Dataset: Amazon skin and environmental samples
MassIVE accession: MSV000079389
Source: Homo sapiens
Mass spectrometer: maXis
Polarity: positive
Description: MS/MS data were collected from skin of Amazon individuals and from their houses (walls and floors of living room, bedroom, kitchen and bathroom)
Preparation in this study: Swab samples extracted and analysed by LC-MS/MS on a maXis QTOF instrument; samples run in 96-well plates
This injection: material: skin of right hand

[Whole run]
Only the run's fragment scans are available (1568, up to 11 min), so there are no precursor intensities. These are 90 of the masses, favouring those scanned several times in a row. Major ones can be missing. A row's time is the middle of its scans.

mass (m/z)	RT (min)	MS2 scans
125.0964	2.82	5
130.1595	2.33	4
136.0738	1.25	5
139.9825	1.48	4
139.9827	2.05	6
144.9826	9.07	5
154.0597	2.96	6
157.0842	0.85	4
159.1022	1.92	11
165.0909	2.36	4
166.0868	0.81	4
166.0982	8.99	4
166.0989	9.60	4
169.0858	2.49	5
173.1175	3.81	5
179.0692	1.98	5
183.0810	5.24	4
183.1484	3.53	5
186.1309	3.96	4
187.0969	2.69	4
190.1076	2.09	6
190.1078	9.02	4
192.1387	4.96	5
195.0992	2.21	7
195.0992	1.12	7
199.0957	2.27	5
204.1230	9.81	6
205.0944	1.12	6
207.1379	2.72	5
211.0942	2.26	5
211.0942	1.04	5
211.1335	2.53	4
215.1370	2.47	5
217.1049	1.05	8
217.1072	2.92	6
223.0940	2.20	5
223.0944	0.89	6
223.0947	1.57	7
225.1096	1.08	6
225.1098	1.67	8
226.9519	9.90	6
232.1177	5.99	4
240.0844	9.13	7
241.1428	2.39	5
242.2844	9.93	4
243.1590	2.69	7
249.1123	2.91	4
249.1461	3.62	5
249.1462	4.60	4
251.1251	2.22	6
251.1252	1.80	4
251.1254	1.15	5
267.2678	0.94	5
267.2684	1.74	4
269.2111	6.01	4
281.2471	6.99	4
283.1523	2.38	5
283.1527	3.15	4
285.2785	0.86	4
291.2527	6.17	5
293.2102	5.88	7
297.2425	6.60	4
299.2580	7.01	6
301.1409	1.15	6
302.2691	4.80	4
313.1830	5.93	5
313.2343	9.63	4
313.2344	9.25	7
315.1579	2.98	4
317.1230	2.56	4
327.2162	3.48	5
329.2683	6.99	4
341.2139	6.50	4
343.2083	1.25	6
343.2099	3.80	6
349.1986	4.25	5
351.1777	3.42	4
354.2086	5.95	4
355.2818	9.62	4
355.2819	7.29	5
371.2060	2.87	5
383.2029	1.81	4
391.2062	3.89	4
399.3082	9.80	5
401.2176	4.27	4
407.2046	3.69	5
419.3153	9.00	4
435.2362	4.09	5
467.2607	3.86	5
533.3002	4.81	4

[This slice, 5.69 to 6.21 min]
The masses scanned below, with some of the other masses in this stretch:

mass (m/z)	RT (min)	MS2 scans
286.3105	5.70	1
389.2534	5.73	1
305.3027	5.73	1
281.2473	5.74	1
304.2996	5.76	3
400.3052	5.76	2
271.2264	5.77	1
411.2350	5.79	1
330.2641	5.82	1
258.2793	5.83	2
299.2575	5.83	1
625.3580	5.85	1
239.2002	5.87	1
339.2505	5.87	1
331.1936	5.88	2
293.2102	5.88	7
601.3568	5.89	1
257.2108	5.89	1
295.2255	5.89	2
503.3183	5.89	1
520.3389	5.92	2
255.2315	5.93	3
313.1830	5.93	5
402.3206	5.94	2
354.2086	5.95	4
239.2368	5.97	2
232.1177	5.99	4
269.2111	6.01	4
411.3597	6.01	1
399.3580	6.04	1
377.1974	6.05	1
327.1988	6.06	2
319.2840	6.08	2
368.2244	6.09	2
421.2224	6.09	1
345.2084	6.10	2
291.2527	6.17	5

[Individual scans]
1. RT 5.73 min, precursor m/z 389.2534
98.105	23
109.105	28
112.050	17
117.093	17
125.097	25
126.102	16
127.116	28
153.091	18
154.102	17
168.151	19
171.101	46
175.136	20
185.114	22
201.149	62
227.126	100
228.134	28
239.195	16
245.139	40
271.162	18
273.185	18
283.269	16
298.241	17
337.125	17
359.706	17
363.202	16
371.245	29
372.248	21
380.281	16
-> Best ion formula, uncertain: C20H37O7+. Some main peaks are unassigned, so the spectrum may be mixed.

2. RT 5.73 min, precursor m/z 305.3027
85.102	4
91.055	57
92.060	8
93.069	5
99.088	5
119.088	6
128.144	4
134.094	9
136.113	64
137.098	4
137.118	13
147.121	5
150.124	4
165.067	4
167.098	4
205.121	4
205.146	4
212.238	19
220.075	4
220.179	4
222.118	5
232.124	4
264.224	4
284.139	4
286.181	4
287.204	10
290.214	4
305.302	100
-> Best ion formula, uncertain: C21H38N+. The selected precursor is its M+1 isotope peak.

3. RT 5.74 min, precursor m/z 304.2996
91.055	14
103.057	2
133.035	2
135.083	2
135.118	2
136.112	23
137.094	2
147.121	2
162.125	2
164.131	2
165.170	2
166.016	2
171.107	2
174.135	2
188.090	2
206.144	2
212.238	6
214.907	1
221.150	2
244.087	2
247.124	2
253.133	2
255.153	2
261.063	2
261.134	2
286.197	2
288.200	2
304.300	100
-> The ion is C21H38N+. Estimated probability 0.99. Class: Benzene and substituted derivatives.
Peak assignments:
  91.055 = C7H7+
  135.118 = C10H15+
  136.112 = C9H14N+
  212.238 = C14H30N+
  304.300 = C21H38N+ (precursor)

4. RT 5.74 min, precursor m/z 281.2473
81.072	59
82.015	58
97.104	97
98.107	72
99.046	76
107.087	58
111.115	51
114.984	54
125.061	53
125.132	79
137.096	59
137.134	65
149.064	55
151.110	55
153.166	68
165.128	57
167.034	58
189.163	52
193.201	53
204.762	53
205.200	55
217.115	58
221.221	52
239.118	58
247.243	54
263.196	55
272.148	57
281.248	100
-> Best ion formula, uncertain: C18H33O2+. Some main peaks are unassigned, so the spectrum may be mixed.

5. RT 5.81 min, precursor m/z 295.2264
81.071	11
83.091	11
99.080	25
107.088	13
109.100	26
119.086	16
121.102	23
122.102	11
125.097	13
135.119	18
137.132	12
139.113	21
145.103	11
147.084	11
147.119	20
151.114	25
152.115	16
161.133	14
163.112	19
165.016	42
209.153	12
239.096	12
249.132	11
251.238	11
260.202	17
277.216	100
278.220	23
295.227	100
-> The ion is C18H31O3+. Estimated probability 1.00.
Peak assignments:
  81.071 = C6H9+
  99.080 = C6H11O+
  119.086 = C9H11+
  121.102 = C9H13+
  125.097 = C8H13O+
  137.132 = C10H17+
  139.113 = C9H15O+
  161.133 = C12H17+
  163.112 = C11H15O+
  209.153 = C13H21O2+
  251.238 = C17H31O+
  277.216 = C18H29O2+
  295.227 = C18H31O3+ (precursor)

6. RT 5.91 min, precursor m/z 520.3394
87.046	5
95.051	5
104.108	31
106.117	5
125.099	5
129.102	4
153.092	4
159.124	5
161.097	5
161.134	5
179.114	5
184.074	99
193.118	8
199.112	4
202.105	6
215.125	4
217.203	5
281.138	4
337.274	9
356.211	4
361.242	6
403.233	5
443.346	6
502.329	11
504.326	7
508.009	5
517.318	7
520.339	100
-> LPC 18:2, C26H50NO7P, [M+H]+; lysophosphatidylcholine by its class-specific fragments. The chain is known only by its carbons and double bonds.
Peak assignments:
  104.108 = C5H14NO+
  153.092 = C9H13O2+
  161.097 = C11H13O+
  184.074 = C5H15NO4P+
  199.112 = C14H15O+
  337.274 = C21H37O3+
  502.329 = C26H49NO6P+
  520.339 = C26H51NO7P+ (precursor)

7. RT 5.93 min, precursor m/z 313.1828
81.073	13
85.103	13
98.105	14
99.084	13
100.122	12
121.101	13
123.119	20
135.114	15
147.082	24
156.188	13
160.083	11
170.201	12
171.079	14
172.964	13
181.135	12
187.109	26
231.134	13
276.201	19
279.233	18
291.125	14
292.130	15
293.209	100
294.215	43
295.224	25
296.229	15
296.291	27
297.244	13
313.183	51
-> Low-mass fragments fit 121.101 C9H13+.

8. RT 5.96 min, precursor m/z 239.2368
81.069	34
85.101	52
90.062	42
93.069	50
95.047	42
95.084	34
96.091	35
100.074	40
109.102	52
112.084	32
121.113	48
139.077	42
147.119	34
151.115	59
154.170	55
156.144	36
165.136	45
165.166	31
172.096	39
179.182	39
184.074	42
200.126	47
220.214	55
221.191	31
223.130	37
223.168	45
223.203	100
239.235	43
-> Low-mass fragments fit 109.102 C8H13+, 85.101 C6H13+.

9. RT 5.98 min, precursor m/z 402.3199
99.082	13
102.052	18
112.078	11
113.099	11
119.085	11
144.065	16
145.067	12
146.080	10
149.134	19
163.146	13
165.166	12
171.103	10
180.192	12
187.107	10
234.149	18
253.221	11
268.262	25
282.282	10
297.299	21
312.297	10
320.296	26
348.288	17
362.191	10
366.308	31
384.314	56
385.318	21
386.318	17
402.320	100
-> Best ion formula, uncertain: C22H44NO5+. This scan alone may not settle the call.

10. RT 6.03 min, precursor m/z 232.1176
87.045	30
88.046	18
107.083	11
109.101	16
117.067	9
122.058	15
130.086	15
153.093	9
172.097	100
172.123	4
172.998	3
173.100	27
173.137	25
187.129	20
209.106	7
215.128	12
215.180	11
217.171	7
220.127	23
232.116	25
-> Best ion formula, uncertain: C10H18NO5+. This scan alone may not settle the call.

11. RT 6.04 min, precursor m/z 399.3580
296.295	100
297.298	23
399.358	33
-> [M+H]+ of C23H46N2O3; probably pendecamaine, CCCCCCCCCCCCCCCC(=O)NCCC[N+](C)(C)CC(=O)[O-] or a near isomer. Estimated probability 0.80. Class: Carboxylic acids and derivatives.
Peak assignments:
  296.295 = C19H38NO+
  399.358 = C23H47N2O3+ (precursor)

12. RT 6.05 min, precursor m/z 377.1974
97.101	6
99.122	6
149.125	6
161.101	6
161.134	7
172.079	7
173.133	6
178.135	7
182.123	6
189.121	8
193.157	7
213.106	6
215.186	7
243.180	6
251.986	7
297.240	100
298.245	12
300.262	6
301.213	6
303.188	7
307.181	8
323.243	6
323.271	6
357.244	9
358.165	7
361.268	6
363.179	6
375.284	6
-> Best ion formula, uncertain: C16H34NaO6S+. Estimated probability 0.57. Class: Organic sulfuric acids and derivatives.
Structure candidates for C16H34O6S [M+Na]+, most likely first:
  2-(2-dodecoxyethoxy)ethyl hydrogen sulfate, CCCCCCCCCCCCOCCOCCOS(=O)(=O)O (38%)
  none of these (62%)
Peak assignments:
  97.101 = C7H13+
  173.133 = C13H17+
  193.157 = C11H22NaO+
  297.240 = C16H34NaO3+

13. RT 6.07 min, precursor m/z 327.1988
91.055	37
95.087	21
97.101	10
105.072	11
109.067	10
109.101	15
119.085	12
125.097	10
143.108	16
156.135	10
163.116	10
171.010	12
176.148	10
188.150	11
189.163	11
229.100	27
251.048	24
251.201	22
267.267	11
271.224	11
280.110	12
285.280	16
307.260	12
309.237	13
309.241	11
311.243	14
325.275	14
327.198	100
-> Best ion formula, uncertain: C18H31O3S+. This scan alone may not settle the call.

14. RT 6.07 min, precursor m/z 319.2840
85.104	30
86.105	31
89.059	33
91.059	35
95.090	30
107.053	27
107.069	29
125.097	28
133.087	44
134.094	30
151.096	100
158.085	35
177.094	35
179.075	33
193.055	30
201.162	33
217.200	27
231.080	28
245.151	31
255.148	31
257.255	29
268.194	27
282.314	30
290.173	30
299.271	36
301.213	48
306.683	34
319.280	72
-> Low-mass fragments fit 133.087 C6H13O3+, 89.059 C4H9O2+. Possible markers: 133.087 (polyethylene glycol unit), 89.059 (polyethylene glycol unit).

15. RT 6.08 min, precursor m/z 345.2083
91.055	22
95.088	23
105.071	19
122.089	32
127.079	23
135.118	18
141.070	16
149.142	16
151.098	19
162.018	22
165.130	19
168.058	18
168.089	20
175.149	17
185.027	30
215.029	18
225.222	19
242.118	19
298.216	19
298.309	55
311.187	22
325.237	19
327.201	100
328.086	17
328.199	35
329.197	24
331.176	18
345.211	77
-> Low-mass fragments fit 141.070 C11H9+, 135.118 C10H15+, 105.071 C8H9+, 91.055 C7H7+. Possible markers: 91.055 (benzyl or tropylium).

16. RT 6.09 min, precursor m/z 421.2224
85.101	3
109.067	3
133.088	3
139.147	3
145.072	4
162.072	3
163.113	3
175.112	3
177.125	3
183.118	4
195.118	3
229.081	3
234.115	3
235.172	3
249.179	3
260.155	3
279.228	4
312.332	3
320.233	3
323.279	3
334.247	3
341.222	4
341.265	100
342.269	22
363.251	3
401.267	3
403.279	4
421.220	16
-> Best ion formula, uncertain: C18H38NaO7S+. Estimated probability 0.57.
Structure candidates for C18H38O7S [M+Na]+, most likely first:
  2-[2-(2-dodecoxyethoxy)ethoxy]ethyl hydrogen sulfate, CCCCCCCCCCCCOCCOCCOCCOS(=O)(=O)O (38%)
  none of these (62%)
Peak assignments:
  341.265 = C18H38NaO4+
  421.220 = C18H38NaO7S+ (precursor)

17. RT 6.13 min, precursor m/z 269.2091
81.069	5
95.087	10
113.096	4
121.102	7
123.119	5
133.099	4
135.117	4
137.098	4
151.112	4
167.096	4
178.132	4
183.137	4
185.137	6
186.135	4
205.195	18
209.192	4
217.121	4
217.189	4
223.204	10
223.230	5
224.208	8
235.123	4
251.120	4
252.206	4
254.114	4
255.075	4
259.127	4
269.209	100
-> The ion is C14H30NaO3+. This ion alone may not settle the call.

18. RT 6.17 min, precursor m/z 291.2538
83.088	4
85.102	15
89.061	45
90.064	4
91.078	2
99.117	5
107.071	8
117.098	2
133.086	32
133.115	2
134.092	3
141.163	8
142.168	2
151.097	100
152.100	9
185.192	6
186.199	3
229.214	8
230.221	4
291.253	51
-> Ion C16H35O4+, likely [M+H]+ of C16H34O4; structure open. Estimated probability 0.93. Class: Organooxygen compounds.
Peak assignments:
  85.102 = C6H13+
  99.117 = C7H15+
  107.071 = C4H11O3+
  151.097 = C6H15O4+
  291.253 = C16H35O4+ (precursor)

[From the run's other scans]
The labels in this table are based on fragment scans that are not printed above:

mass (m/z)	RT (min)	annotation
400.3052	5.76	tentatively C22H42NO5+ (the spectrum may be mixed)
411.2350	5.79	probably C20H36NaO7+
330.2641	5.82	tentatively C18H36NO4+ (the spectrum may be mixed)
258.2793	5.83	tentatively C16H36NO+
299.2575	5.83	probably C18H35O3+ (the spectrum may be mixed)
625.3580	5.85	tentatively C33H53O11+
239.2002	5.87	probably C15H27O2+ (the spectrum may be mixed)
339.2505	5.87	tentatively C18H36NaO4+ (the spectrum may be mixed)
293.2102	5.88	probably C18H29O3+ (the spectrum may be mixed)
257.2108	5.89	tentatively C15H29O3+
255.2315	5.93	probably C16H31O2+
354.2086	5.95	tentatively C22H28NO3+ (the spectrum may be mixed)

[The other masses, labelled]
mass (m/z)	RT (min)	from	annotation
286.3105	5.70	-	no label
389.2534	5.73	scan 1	tentatively C20H37O7+ (the spectrum may be mixed)
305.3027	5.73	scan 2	perhaps an isotope peak of C21H38N+
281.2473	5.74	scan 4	tentatively C18H33O2+ (the spectrum may be mixed)
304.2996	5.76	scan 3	C21H38N+
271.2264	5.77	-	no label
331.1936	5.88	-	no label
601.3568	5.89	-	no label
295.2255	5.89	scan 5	C18H31O3+
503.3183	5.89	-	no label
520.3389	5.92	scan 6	LPC 18:2, C26H50NO7P [M+H]+
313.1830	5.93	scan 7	no label
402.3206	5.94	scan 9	tentatively C22H44NO5+
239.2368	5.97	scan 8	no label
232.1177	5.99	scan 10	tentatively C10H18NO5+
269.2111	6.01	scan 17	probably C14H30NaO3+
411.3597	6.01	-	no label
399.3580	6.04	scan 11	likely pendecamaine or an isomer, C23H46N2O3 [M+H]+, usually a lab contaminant
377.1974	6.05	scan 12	tentatively C16H34NaO6S+
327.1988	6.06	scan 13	tentatively C18H31O3S+
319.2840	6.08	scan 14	no label
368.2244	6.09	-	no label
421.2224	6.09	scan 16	tentatively C18H38NaO7S+
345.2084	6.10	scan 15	no label
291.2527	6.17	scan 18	probably C16H34O4 [M+H]+